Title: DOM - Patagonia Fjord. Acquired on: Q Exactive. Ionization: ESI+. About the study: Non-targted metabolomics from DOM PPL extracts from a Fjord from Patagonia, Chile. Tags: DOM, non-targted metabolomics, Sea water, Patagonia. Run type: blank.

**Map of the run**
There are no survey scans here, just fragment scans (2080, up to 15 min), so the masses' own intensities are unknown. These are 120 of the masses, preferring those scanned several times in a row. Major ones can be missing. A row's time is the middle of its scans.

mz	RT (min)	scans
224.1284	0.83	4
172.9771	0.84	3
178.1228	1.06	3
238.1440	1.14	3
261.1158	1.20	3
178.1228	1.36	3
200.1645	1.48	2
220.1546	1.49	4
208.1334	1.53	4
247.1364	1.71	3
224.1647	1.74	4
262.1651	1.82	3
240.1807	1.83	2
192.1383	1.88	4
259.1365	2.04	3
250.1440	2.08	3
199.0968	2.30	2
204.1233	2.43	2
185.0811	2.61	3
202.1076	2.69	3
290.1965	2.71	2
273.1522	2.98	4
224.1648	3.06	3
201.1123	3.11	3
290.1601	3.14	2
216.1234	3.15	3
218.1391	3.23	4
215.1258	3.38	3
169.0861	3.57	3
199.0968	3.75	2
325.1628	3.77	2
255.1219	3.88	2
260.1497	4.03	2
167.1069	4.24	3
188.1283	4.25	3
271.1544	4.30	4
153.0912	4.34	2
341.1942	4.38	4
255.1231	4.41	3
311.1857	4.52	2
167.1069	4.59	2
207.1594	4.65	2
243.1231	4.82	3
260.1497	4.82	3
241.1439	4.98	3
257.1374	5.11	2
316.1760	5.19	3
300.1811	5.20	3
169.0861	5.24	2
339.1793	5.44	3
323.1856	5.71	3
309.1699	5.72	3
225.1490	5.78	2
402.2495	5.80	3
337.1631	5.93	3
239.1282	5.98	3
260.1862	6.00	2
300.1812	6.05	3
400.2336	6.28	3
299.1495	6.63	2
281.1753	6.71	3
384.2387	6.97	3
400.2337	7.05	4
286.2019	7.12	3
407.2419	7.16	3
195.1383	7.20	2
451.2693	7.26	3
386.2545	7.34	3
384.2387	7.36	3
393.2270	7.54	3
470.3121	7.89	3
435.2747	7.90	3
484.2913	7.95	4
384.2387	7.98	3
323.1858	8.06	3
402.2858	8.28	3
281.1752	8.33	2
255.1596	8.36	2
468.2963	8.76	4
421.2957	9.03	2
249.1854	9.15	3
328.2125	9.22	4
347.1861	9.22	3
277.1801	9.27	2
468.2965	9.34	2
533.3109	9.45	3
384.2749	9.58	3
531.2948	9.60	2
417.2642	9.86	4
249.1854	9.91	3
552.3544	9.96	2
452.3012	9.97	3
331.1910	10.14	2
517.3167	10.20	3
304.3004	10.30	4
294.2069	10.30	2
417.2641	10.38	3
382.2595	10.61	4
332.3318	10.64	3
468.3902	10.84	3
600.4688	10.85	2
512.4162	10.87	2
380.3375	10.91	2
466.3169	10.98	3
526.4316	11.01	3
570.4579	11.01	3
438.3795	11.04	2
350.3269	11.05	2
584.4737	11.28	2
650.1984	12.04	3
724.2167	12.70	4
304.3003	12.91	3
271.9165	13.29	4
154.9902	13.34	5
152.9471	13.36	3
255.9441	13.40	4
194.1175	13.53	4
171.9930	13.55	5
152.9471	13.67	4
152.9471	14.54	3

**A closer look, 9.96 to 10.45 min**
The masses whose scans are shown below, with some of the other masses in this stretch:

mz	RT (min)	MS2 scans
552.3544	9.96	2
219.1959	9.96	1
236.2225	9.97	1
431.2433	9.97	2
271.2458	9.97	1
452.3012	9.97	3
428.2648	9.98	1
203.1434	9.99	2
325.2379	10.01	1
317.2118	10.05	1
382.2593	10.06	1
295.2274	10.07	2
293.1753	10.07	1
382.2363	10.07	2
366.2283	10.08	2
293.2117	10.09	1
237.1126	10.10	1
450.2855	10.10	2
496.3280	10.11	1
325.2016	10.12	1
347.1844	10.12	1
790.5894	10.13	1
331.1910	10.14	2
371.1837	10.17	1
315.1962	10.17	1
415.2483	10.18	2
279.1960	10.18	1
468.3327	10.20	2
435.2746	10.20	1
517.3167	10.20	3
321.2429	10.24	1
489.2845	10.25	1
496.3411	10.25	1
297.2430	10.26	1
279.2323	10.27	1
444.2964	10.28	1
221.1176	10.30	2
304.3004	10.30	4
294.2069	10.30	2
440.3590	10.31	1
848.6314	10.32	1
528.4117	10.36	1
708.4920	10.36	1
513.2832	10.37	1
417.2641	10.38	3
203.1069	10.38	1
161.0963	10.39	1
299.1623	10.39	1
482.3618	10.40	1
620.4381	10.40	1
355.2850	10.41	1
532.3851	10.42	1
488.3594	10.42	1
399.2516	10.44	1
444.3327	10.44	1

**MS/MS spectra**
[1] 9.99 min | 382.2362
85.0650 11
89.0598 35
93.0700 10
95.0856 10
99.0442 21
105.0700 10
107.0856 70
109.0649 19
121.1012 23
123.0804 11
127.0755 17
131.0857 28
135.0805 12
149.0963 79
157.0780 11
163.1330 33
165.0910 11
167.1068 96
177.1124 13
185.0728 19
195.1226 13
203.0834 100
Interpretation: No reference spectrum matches. Formula candidates: C17H37NO6P+ 0.08. Fragments with one fitting formula: 167.1068 C10H15O2+, 163.1330 C8H19O3+, 131.0857 C10H11+, 109.0649 C7H9O+, 107.0856 C8H11+, 105.0700 C8H9+, 99.0442 C5H7O2+, 95.0856 C7H11+, 93.0700 C7H9+, 89.0598 C4H9O2+, 85.0650 C5H9O+.

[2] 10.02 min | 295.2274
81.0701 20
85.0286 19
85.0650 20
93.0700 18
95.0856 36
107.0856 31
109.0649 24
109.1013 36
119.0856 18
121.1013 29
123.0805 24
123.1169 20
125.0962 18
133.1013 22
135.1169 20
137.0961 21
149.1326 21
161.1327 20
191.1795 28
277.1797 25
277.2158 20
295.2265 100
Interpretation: Ion formula C18H31O3+; adduct and structure open.
Fragment ions:
295.2265 = C18H31O3+ precursor
277.2158 = C18H29O2+ (H2O lost)
191.1795 = C14H23+
161.1327 = C12H17+
149.1326 = C11H17+
137.0961 = C9H13O+
135.1169 = C10H15+
123.1169 = C9H15+
119.0856 = C9H11+
109.1013 = C8H13+
109.0649 = C7H9O+
107.0856 = C8H11+
95.0856 = C7H11+
93.0700 = C7H9+
85.0650 = C5H9O+
85.0286 = C4H5O2+
81.0701 = C6H9+

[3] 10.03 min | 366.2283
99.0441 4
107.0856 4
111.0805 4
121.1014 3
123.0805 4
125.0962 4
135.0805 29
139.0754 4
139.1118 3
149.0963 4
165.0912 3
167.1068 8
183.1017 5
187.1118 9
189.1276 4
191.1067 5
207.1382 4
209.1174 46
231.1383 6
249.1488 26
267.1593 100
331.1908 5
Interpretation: Ion formula C20H32NO5+; adduct and structure open.
Fragment ions:
331.1908 = C20H27O4+ (H2O + NH3 lost)
267.1593 = C15H23O4+ (C5H9NO lost)
249.1488 = C15H21O3+
231.1383 = C15H19O2+
209.1174 = C12H17O3+
191.1067 = C12H15O2+
187.1118 = C13H15O+
183.1017 = C10H15O3+
167.1068 = C10H15O2+
139.0754 = C8H11O2+
107.0856 = C8H11+
99.0441 = C5H7O2+

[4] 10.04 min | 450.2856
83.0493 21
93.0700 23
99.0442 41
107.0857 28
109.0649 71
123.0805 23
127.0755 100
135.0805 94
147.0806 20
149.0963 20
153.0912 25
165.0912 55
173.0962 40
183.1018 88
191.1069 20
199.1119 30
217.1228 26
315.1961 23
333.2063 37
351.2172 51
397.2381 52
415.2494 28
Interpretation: Ion formula C25H40NO6+; adduct and structure open.
Fragment ions:
415.2494 = C25H35O5+ (H2O + NH3 lost)
397.2381 = C25H33O4+ (2 H2O + NH3 lost)
351.2172 = C20H31O5+ (C5H9NO lost)
333.2063 = C20H29O4+
315.1961 = C20H27O3+
217.1228 = C14H17O2+
199.1119 = C14H15O+
191.1069 = C12H15O2+
183.1018 = C10H15O3+
173.0962 = C12H13O+
153.0912 = C9H13O2+
147.0806 = C10H11O+
109.0649 = C7H9O+
107.0857 = C8H11+
99.0442 = C5H7O2+
93.0700 = C7H9+
83.0493 = C5H7O+

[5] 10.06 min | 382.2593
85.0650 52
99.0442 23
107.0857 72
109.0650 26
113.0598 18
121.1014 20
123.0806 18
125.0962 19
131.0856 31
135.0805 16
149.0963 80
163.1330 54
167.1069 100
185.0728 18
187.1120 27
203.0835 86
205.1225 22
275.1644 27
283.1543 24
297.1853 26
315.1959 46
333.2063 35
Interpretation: Tentative composition C21H36NO5+.
Candidates for C21H32O5 [M+NH4]+, with the chance of each:
C=C(C(=O)OC)C1CCC(C)(O)C(=O)CCC(C)=CCCC2(C)OC2C1, p=0.15
C=C(C(=O)OC)C1CC2OC1C(=O)C(C)CCCC(C)=CCCC2(C)O, p=0.07
not listed, p=0.78
Fragment ions:
333.2063 = C20H29O4+
315.1959 = C20H27O3+
297.1853 = C20H25O2+
283.1543 = C15H23O5+ (C6H13N lost)
205.1225 = C13H17O2+
187.1120 = C13H15O+
167.1069 = C10H15O2+
163.1330 = C8H19O3+
131.0856 = C10H11+
113.0598 = C6H9O2+
109.0650 = C7H9O+
107.0857 = C8H11+
99.0442 = C5H7O2+
85.0650 = C5H9O+

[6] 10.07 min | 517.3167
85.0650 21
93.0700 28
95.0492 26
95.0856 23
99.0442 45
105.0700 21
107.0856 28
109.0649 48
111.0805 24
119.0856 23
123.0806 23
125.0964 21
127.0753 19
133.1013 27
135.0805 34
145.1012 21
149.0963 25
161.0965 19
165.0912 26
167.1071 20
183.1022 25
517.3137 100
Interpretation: The ion is best explained as C30H45O7+.
Fragment ions:
517.3137 = C30H45O7+ precursor
183.1022 = C10H15O3+
167.1071 = C10H15O2+
161.0965 = C11H13O+
119.0856 = C9H11+
111.0805 = C7H11O+
109.0649 = C7H9O+
107.0856 = C8H11+
105.0700 = C8H9+
99.0442 = C5H7O2+
95.0856 = C7H11+
95.0492 = C6H7O+
93.0700 = C7H9+
85.0650 = C5H9O+

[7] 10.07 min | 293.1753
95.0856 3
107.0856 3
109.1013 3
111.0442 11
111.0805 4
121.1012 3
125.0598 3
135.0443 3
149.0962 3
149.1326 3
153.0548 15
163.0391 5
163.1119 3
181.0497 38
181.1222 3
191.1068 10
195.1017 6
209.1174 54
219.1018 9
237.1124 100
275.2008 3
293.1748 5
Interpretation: Likely formula C17H24O4 ([M+H]+, ion C17H25O4+).
Fragment ions:
293.1748 = C17H25O4+ precursor
237.1124 = C13H17O4+ (C4H8 lost)
219.1018 = C13H15O3+ (C4H10O lost)
209.1174 = C12H17O3+ (C5H8O lost)
195.1017 = C11H15O3+ (C6H10O lost)
191.1068 = C12H15O2+
181.0497 = C9H9O4+
163.0391 = C9H7O3+
153.0548 = C8H9O3+
111.0442 = C6H7O2+

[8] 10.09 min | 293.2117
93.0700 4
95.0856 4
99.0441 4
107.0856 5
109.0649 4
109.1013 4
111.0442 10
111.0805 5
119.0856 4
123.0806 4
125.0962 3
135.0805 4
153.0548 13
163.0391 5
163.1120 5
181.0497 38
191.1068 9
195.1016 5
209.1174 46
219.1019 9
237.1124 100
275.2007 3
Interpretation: Ion formula C18H29O3+; adduct and structure open. Much of the strong signal is not assigned to this ion.

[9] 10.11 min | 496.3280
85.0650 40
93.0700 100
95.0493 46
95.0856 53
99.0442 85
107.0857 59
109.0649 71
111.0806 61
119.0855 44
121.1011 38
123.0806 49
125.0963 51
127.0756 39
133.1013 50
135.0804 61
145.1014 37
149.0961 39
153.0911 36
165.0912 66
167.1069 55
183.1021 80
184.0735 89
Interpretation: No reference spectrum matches. No formula scored well. Fragments with one fitting formula: 167.1069 C10H15O2+, 153.0911 C9H13O2+, 119.0855 C9H11+, 111.0806 C7H11O+, 109.0649 C7H9O+, 107.0857 C8H11+, 99.0442 C5H7O2+, 95.0856 C7H11+, 95.0493 C6H7O+, 93.0700 C7H9+, 85.0650 C5H9O+.

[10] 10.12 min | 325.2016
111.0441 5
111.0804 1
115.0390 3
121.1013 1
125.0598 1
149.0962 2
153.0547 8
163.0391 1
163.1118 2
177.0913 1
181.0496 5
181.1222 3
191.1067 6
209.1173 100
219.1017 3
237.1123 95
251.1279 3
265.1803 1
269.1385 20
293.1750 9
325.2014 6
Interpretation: Likely formula C18H28O5 ([M+H]+, ion C18H29O5+).
Fragment ions:
325.2014 = C18H29O5+ precursor
293.1750 = C17H25O4+ (CH4O lost)
269.1385 = C14H21O5+ (C4H8 lost)
237.1123 = C13H17O4+ (C5H12O lost)
209.1173 = C12H17O3+
191.1067 = C12H15O2+
181.0496 = C9H9O4+
153.0547 = C8H9O3+
111.0441 = C6H7O2+

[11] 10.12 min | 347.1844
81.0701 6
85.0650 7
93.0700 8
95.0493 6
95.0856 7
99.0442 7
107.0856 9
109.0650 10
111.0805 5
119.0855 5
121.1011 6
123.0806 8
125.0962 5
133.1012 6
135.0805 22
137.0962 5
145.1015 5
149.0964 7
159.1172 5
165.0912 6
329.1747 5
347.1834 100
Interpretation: Elutes with scan 10, and the two masses fit one molecule, C18H28O5, as [M+H]+ there and [M+Na]+ here. The ion is then C18H28NaO5+.
Fragment ions:
347.1834 = C18H28NaO5+ precursor
159.1172 = C12H15+
137.0962 = C9H13O+
119.0855 = C9H11+
111.0805 = C7H11O+
109.0650 = C7H9O+
107.0856 = C8H11+
99.0442 = C5H7O2+
95.0856 = C7H11+
95.0493 = C6H7O+
93.0700 = C7H9+
85.0650 = C5H9O+
81.0701 = C6H9+

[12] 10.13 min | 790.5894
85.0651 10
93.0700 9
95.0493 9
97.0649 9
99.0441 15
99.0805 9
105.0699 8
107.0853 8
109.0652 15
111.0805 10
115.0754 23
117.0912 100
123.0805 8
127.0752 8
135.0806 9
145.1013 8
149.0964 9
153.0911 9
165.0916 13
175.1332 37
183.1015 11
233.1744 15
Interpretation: Likely CC(O)COC(C)COC(C)COC(C)COC(C)COC(C)COC(C)COC(C)COC(C)COC(C)COC(C)COC(C)COC(C)CO (C39H80O14, [M+NH4]+). This scan alone may not settle the call.
Candidates for C39H80O14 [M+NH4]+, with the chance of each:
CC(O)COC(C)COC(C)COC(C)COC(C)COC(C)COC(C)COC(C)COC(C)COC(C)COC(C)COC(C)COC(C)CO, p=0.71
not listed, p=0.29
Fragment ions:
233.1744 = C12H25O4+
183.1015 = C10H15O3+
175.1332 = C9H19O3+
153.0911 = C9H13O2+
117.0912 = C6H13O2+
115.0754 = C6H11O2+
111.0805 = C7H11O+
109.0652 = C7H9O+
107.0853 = C8H11+
105.0699 = C8H9+
99.0805 = C6H11O+
99.0441 = C5H7O2+
97.0649 = C6H9O+
95.0493 = C6H7O+
93.0700 = C7H9+
85.0651 = C5H9O+

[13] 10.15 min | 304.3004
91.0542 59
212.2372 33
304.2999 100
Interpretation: Benzododecinium, CCCCCCCCCCCC[N+](C)(C)Cc1ccccc1 or a close isomer (C21H38N, [M]+).
Fragment ions:
304.2999 = C21H38N+ precursor
212.2372 = C14H30N+ (C7H8 lost)
91.0542 = C7H7+

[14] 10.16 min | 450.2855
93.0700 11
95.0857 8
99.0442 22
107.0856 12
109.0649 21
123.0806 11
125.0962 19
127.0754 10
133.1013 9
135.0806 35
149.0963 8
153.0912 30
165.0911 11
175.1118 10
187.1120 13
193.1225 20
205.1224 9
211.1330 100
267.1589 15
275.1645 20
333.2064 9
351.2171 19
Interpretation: Tentative composition C25H40NO6+.
Fragment ions:
351.2171 = C20H31O5+ (C5H9NO lost)
333.2064 = C20H29O4+
275.1645 = C17H23O3+
267.1589 = C15H23O4+
211.1330 = C12H19O3+
205.1224 = C13H17O2+
193.1225 = C12H17O2+
187.1120 = C13H15O+
175.1118 = C12H15O+
153.0912 = C9H13O2+
109.0649 = C7H9O+
107.0856 = C8H11+
99.0442 = C5H7O2+
95.0857 = C7H11+
93.0700 = C7H9+

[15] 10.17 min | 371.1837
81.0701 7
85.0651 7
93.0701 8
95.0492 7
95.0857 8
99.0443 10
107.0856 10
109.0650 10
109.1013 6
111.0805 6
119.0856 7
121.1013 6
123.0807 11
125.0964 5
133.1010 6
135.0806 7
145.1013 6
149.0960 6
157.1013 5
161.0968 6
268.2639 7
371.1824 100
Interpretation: Tentative composition C20H28NaO5+.
Fragment ions:
371.1824 = C20H28NaO5+ precursor
161.0968 = C11H13O+
157.1013 = C12H13+
119.0856 = C9H11+
111.0805 = C7H11O+
109.1013 = C8H13+
109.0650 = C7H9O+
107.0856 = C8H11+
99.0443 = C5H7O2+
95.0857 = C7H11+
95.0492 = C6H7O+
93.0701 = C7H9+
85.0651 = C5H9O+
81.0701 = C6H9+

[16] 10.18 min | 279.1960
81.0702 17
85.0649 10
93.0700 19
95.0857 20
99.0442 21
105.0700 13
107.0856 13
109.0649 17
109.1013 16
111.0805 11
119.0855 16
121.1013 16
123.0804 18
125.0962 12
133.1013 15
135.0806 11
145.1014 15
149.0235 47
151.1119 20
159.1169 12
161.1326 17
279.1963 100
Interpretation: Ion formula C17H27O3+; adduct and structure open.
Fragment ions:
279.1963 = C17H27O3+ precursor
161.1326 = C12H17+
159.1169 = C12H15+
151.1119 = C10H15O+
119.0855 = C9H11+
111.0805 = C7H11O+
109.1013 = C8H13+
109.0649 = C7H9O+
107.0856 = C8H11+
105.0700 = C8H9+
99.0442 = C5H7O2+
95.0857 = C7H11+
93.0700 = C7H9+
85.0649 = C5H9O+
81.0702 = C6H9+

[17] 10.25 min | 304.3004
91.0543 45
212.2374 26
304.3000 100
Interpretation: Benzododecinium, CCCCCCCCCCCC[N+](C)(C)Cc1ccccc1 or a close isomer (C21H38N, [M]+). Likely class: Benzene and substituted derivatives.
Fragment ions:
304.3000 = C21H38N+ precursor
212.2374 = C14H30N+ (C7H8 lost)
91.0543 = C7H7+

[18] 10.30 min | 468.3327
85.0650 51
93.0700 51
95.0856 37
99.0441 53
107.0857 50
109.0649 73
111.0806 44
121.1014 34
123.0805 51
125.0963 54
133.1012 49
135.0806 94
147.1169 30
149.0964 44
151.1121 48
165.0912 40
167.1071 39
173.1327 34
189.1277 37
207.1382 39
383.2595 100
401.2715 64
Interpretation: Tentative composition C26H46NO6+.
Fragment ions:
383.2595 = C25H35O3+
207.1382 = C13H19O2+
189.1277 = C13H17O+
173.1327 = C13H17+
167.1071 = C10H15O2+
151.1121 = C10H15O+
147.1169 = C11H15+
111.0806 = C7H11O+
109.0649 = C7H9O+
107.0857 = C8H11+
99.0441 = C5H7O2+
95.0856 = C7H11+
93.0700 = C7H9+
85.0650 = C5H9O+

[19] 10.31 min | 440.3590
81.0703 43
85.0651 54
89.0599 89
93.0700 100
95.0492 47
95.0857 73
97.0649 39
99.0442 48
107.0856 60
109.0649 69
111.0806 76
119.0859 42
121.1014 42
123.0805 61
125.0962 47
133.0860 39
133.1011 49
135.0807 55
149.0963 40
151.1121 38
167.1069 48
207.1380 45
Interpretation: [M+NH4]+ of C22H46O7; a weak lead is CCCCCCCCCCOCCOCCOCCOCCOCCOCCO or something close to it. This scan alone may not settle the call.
Candidates for C22H46O7 [M+NH4]+, with the chance of each:
CCCCCCCCCCOCCOCCOCCOCCOCCOCCO, p=0.39
CC(C)CCCCCCCOCCOCCOCCOCCOCCOCCO, p=0.04
not listed, p=0.57
Fragment ions:
207.1380 = C13H19O2+
167.1069 = C10H15O2+
151.1121 = C10H15O+
119.0859 = C9H11+
111.0806 = C7H11O+
109.0649 = C7H9O+
107.0856 = C8H11+
99.0442 = C5H7O2+
97.0649 = C6H9O+
95.0857 = C7H11+
95.0492 = C6H7O+
93.0700 = C7H9+
89.0599 = C4H9O2+
85.0651 = C5H9O+
81.0703 = C6H9+

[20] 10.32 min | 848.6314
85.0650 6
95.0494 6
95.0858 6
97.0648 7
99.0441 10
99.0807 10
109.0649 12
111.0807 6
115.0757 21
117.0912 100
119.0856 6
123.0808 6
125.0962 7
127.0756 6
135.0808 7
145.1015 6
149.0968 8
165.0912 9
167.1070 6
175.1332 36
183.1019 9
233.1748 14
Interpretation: Likely CC(O)COC(C)COC(C)COC(C)COC(C)COC(C)COC(C)COC(C)COC(C)COC(C)COC(C)COC(C)COC(C)COC(C)CO (C42H86O15, [M+NH4]+). This scan alone may not settle the call.
Candidates for C42H86O15 [M+NH4]+, with the chance of each:
CC(O)COC(C)COC(C)COC(C)COC(C)COC(C)COC(C)COC(C)COC(C)COC(C)COC(C)COC(C)COC(C)COC(C)CO, p=0.73
not listed, p=0.27
Fragment ions:
233.1748 = C12H25O4+
183.1019 = C10H15O3+
175.1332 = C9H19O3+
167.1070 = C10H15O2+
119.0856 = C9H11+
117.0912 = C6H13O2+
115.0757 = C6H11O2+
111.0807 = C7H11O+
109.0649 = C7H9O+
99.0807 = C6H11O+
99.0441 = C5H7O2+
97.0648 = C6H9O+
95.0858 = C7H11+
95.0494 = C6H7O+
85.0650 = C5H9O+

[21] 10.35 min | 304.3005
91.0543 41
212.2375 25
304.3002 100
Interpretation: Benzododecinium, CCCCCCCCCCCC[N+](C)(C)Cc1ccccc1 or a close isomer (C21H38N, [M]+).
Fragment ions:
304.3002 = C21H38N+ precursor
212.2375 = C14H30N+ (C7H8 lost)
91.0543 = C7H7+

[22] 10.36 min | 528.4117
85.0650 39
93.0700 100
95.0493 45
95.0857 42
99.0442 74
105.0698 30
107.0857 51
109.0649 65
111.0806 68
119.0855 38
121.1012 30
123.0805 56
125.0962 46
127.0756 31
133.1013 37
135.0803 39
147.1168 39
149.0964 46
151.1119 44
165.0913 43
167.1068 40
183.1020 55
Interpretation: Likely formula C26H54O9 ([M+NH4]+, ion C26H58NO9+). This scan alone may not settle the call.
Candidates for C26H54O9 [M+NH4]+, with the chance of each:
CCCCCCCCCCOCCOCCOCCOCCOCCOCCOCCOCCO, p=0.42
CC(C)CCCCCCCOCCOCCOCCOCCOCCOCCOCCOCCO, p=0.04
not listed, p=0.54
Fragment ions:
183.1020 = C10H15O3+
167.1068 = C10H15O2+
151.1119 = C10H15O+
147.1168 = C11H15+
119.0855 = C9H11+
111.0806 = C7H11O+
109.0649 = C7H9O+
107.0857 = C8H11+
105.0698 = C8H9+
99.0442 = C5H7O2+
95.0857 = C7H11+
95.0493 = C6H7O+
93.0700 = C7H9+
85.0650 = C5H9O+

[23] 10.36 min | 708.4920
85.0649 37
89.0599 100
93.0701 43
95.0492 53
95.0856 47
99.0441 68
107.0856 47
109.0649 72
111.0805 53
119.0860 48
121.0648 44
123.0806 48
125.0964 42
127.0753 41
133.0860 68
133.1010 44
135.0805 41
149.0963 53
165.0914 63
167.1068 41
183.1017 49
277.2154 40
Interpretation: Tentative composition C36H70NO12+. This scan alone may not settle the call.
Candidates for C36H66O12 [M+NH4]+, with the chance of each:
CCCCCCCCc1ccc(OCCOCCOCCOCCOCCOCCOCCOCCOCCOCCOCCO)cc1, p=0.21
Octoxynol-11, CC(C)(C)CC(C)(C)c1ccc(OCCOCCOCCOCCOCCOCCOCCOCCOCCOCCOCCO)cc1, p=0.08
not listed, p=0.71
Fragment ions:
277.2154 = C18H29O2+
183.1017 = C10H15O3+
167.1068 = C10H15O2+
121.0648 = C8H9O+
119.0860 = C9H11+
111.0805 = C7H11O+
109.0649 = C7H9O+
107.0856 = C8H11+
99.0441 = C5H7O2+
95.0856 = C7H11+
95.0492 = C6H7O+
93.0701 = C7H9+
89.0599 = C4H9O2+
85.0649 = C5H9O+

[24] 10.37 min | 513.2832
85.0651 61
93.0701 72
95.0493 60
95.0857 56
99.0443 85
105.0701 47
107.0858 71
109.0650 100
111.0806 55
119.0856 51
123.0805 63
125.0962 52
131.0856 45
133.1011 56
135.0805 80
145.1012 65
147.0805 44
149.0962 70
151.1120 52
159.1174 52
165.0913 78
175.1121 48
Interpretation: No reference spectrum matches. Formula candidates: C23H46O10P+ 0.39; C28H42NaO7+ 0.15; C34H41O2S+ 0.08. Fragments with one fitting formula: 159.1174 C12H15+, 151.1120 C10H15O+, 131.0856 C10H11+, 119.0856 C9H11+, 111.0806 C7H11O+, 109.0650 C7H9O+, 107.0858 C8H11+, 105.0701 C8H9+, 99.0443 C5H7O2+, 95.0857 C7H11+, 95.0493 C6H7O+, 93.0701 C7H9+, 85.0651 C5H9O+.

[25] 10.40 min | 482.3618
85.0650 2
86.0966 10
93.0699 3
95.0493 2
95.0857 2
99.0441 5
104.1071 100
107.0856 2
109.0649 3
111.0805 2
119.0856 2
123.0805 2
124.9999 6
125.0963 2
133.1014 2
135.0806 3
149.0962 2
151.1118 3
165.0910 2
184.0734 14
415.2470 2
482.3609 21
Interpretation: Probably LPC O-16:0, C24H52NO6P, as [M+H]+.
Fragment ions:
482.3609 = C24H53NO6P+ precursor
184.0734 = C5H15NO4P+
124.9999 = C2H6O4P+
104.1071 = C5H14NO+
99.0441 = C5H7O2+
86.0966 = C5H12N+

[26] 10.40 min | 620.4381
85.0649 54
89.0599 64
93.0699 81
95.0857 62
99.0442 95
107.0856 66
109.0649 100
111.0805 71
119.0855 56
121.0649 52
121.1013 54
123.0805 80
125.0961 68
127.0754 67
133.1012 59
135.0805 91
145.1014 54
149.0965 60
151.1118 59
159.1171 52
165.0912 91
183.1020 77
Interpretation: Likely formula C32H58O10 ([M+NH4]+, ion C32H62NO10+). This scan alone may not settle the call.
Candidates for C32H58O10 [M+NH4]+, with the chance of each:
Igepal CA, CC(C)(C)CC(C)(C)c1ccc(OCCOCCOCCOCCOCCOCCOCCOCCOCCO)cc1, p=0.43
CCCCCCCCc1ccc(OCCOCCOCCOCCOCCOCCOCCOCCOCCO)cc1, p=0.09
not listed, p=0.48
Fragment ions:
183.1020 = C10H15O3+
159.1171 = C12H15+
151.1118 = C10H15O+
121.0649 = C8H9O+
119.0855 = C9H11+
111.0805 = C7H11O+
109.0649 = C7H9O+
107.0856 = C8H11+
99.0442 = C5H7O2+
95.0857 = C7H11+
93.0699 = C7H9+
89.0599 = C4H9O2+
85.0649 = C5H9O+

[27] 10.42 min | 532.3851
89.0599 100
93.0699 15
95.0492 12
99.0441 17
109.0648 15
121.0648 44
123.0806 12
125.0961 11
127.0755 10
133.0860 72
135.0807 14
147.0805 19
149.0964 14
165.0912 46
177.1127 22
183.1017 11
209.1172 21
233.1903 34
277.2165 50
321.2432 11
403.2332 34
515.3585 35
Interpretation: Tentatively CC(C)(C)CC(C)(C)c1ccc(OCCOCCOCCOCCOCCOCCOCCO)cc1 (C28H50O8, [M+NH4]+).
Candidates for C28H50O8 [M+NH4]+, with the chance of each:
CC(C)(C)CC(C)(C)c1ccc(OCCOCCOCCOCCOCCOCCOCCO)cc1, p=0.69
not listed, p=0.31
Fragment ions:
515.3585 = C28H51O8+ (NH3 lost)
403.2332 = C20H35O8+
277.2165 = C18H29O2+
233.1903 = C16H25O+
209.1172 = C12H17O3+
183.1017 = C10H15O3+
147.0805 = C10H11O+
121.0648 = C8H9O+
109.0648 = C7H9O+
99.0441 = C5H7O2+
95.0492 = C6H7O+
93.0699 = C7H9+

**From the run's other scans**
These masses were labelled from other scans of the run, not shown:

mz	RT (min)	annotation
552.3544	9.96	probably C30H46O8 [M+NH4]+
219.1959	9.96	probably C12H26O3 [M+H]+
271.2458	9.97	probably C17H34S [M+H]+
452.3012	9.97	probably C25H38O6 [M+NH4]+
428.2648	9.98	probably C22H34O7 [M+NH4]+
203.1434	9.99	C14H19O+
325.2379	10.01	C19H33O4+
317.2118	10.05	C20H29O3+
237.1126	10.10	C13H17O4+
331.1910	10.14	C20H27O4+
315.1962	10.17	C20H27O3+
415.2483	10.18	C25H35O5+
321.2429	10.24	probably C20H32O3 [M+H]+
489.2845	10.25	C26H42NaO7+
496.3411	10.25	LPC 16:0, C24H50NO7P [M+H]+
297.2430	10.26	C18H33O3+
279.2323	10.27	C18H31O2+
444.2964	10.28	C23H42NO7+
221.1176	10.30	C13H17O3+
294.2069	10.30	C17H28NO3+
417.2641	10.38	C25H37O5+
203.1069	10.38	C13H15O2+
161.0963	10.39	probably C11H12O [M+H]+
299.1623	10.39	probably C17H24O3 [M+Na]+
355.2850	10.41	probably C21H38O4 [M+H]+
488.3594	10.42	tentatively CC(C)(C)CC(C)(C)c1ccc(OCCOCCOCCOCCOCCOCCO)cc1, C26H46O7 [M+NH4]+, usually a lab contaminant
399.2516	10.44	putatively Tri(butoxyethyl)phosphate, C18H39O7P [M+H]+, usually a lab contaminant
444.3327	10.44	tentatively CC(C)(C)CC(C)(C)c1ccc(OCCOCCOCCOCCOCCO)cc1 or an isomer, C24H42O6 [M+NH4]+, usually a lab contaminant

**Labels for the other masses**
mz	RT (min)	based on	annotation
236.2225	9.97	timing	probably [M+NH4]+ of the molecule that gives 219.1959 (C12H26O3)
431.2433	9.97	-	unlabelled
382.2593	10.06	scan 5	tentatively C21H36NO5+
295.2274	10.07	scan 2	C18H31O3+
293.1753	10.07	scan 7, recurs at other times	probably C17H24O4 [M+H]+ (perhaps background, or a peak's tail)
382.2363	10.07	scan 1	unlabelled
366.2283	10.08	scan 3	C20H32NO5+
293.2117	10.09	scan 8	probably C18H29O3+ (the spectrum may be mixed)
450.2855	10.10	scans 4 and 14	C25H40NO6+
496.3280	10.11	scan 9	unlabelled
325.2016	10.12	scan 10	probably C18H28O5 [M+H]+
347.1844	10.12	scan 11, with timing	probably [M+Na]+ of the molecule that gives 325.2016 (C18H28O5)
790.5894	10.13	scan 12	likely CC(O)COC(C)COC(C)COC(C)COC(C)COC(C)COC(C)COC(C)COC(C)COC(C)COC(C)COC(C)COC(C)CO, C39H80O14 [M+NH4]+, usually a lab contaminant
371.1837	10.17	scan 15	tentatively C20H28NaO5+
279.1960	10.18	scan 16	C17H27O3+
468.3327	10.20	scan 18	tentatively C26H46NO6+
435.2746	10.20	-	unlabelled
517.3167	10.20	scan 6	C30H45O7+
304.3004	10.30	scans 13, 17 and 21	Benzododecinium or an isomer, C21H38N [M]+, usually a lab contaminant
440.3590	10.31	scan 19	tentatively CCCCCCCCCCOCCOCCOCCOCCOCCOCCO or an isomer, C22H46O7 [M+NH4]+, usually a lab contaminant
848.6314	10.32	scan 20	likely CC(O)COC(C)COC(C)COC(C)COC(C)COC(C)COC(C)COC(C)COC(C)COC(C)COC(C)COC(C)COC(C)COC(C)CO, C42H86O15 [M+NH4]+, usually a lab contaminant
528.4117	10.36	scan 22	probably C26H54O9 [M+NH4]+
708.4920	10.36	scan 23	tentatively C36H70NO12+
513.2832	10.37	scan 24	unlabelled
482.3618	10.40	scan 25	likely LPC O-16:0, C24H52NO6P [M+H]+
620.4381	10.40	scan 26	probably C32H58O10 [M+NH4]+
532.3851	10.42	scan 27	tentatively CC(C)(C)CC(C)(C)c1ccc(OCCOCCOCCOCCOCCOCCOCCO)cc1, C28H50O8 [M+NH4]+, usually a lab contaminant

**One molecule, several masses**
- At 9.96 min, 2 masses probably come from one molecule, C12H26O3: 219.1959 [M+H]+ and 236.2225 [M+NH4]+.
- At 10.12 min, 2 masses probably come from one molecule, C18H28O5: 325.2016 [M+H]+ and 347.1844 [M+Na]+.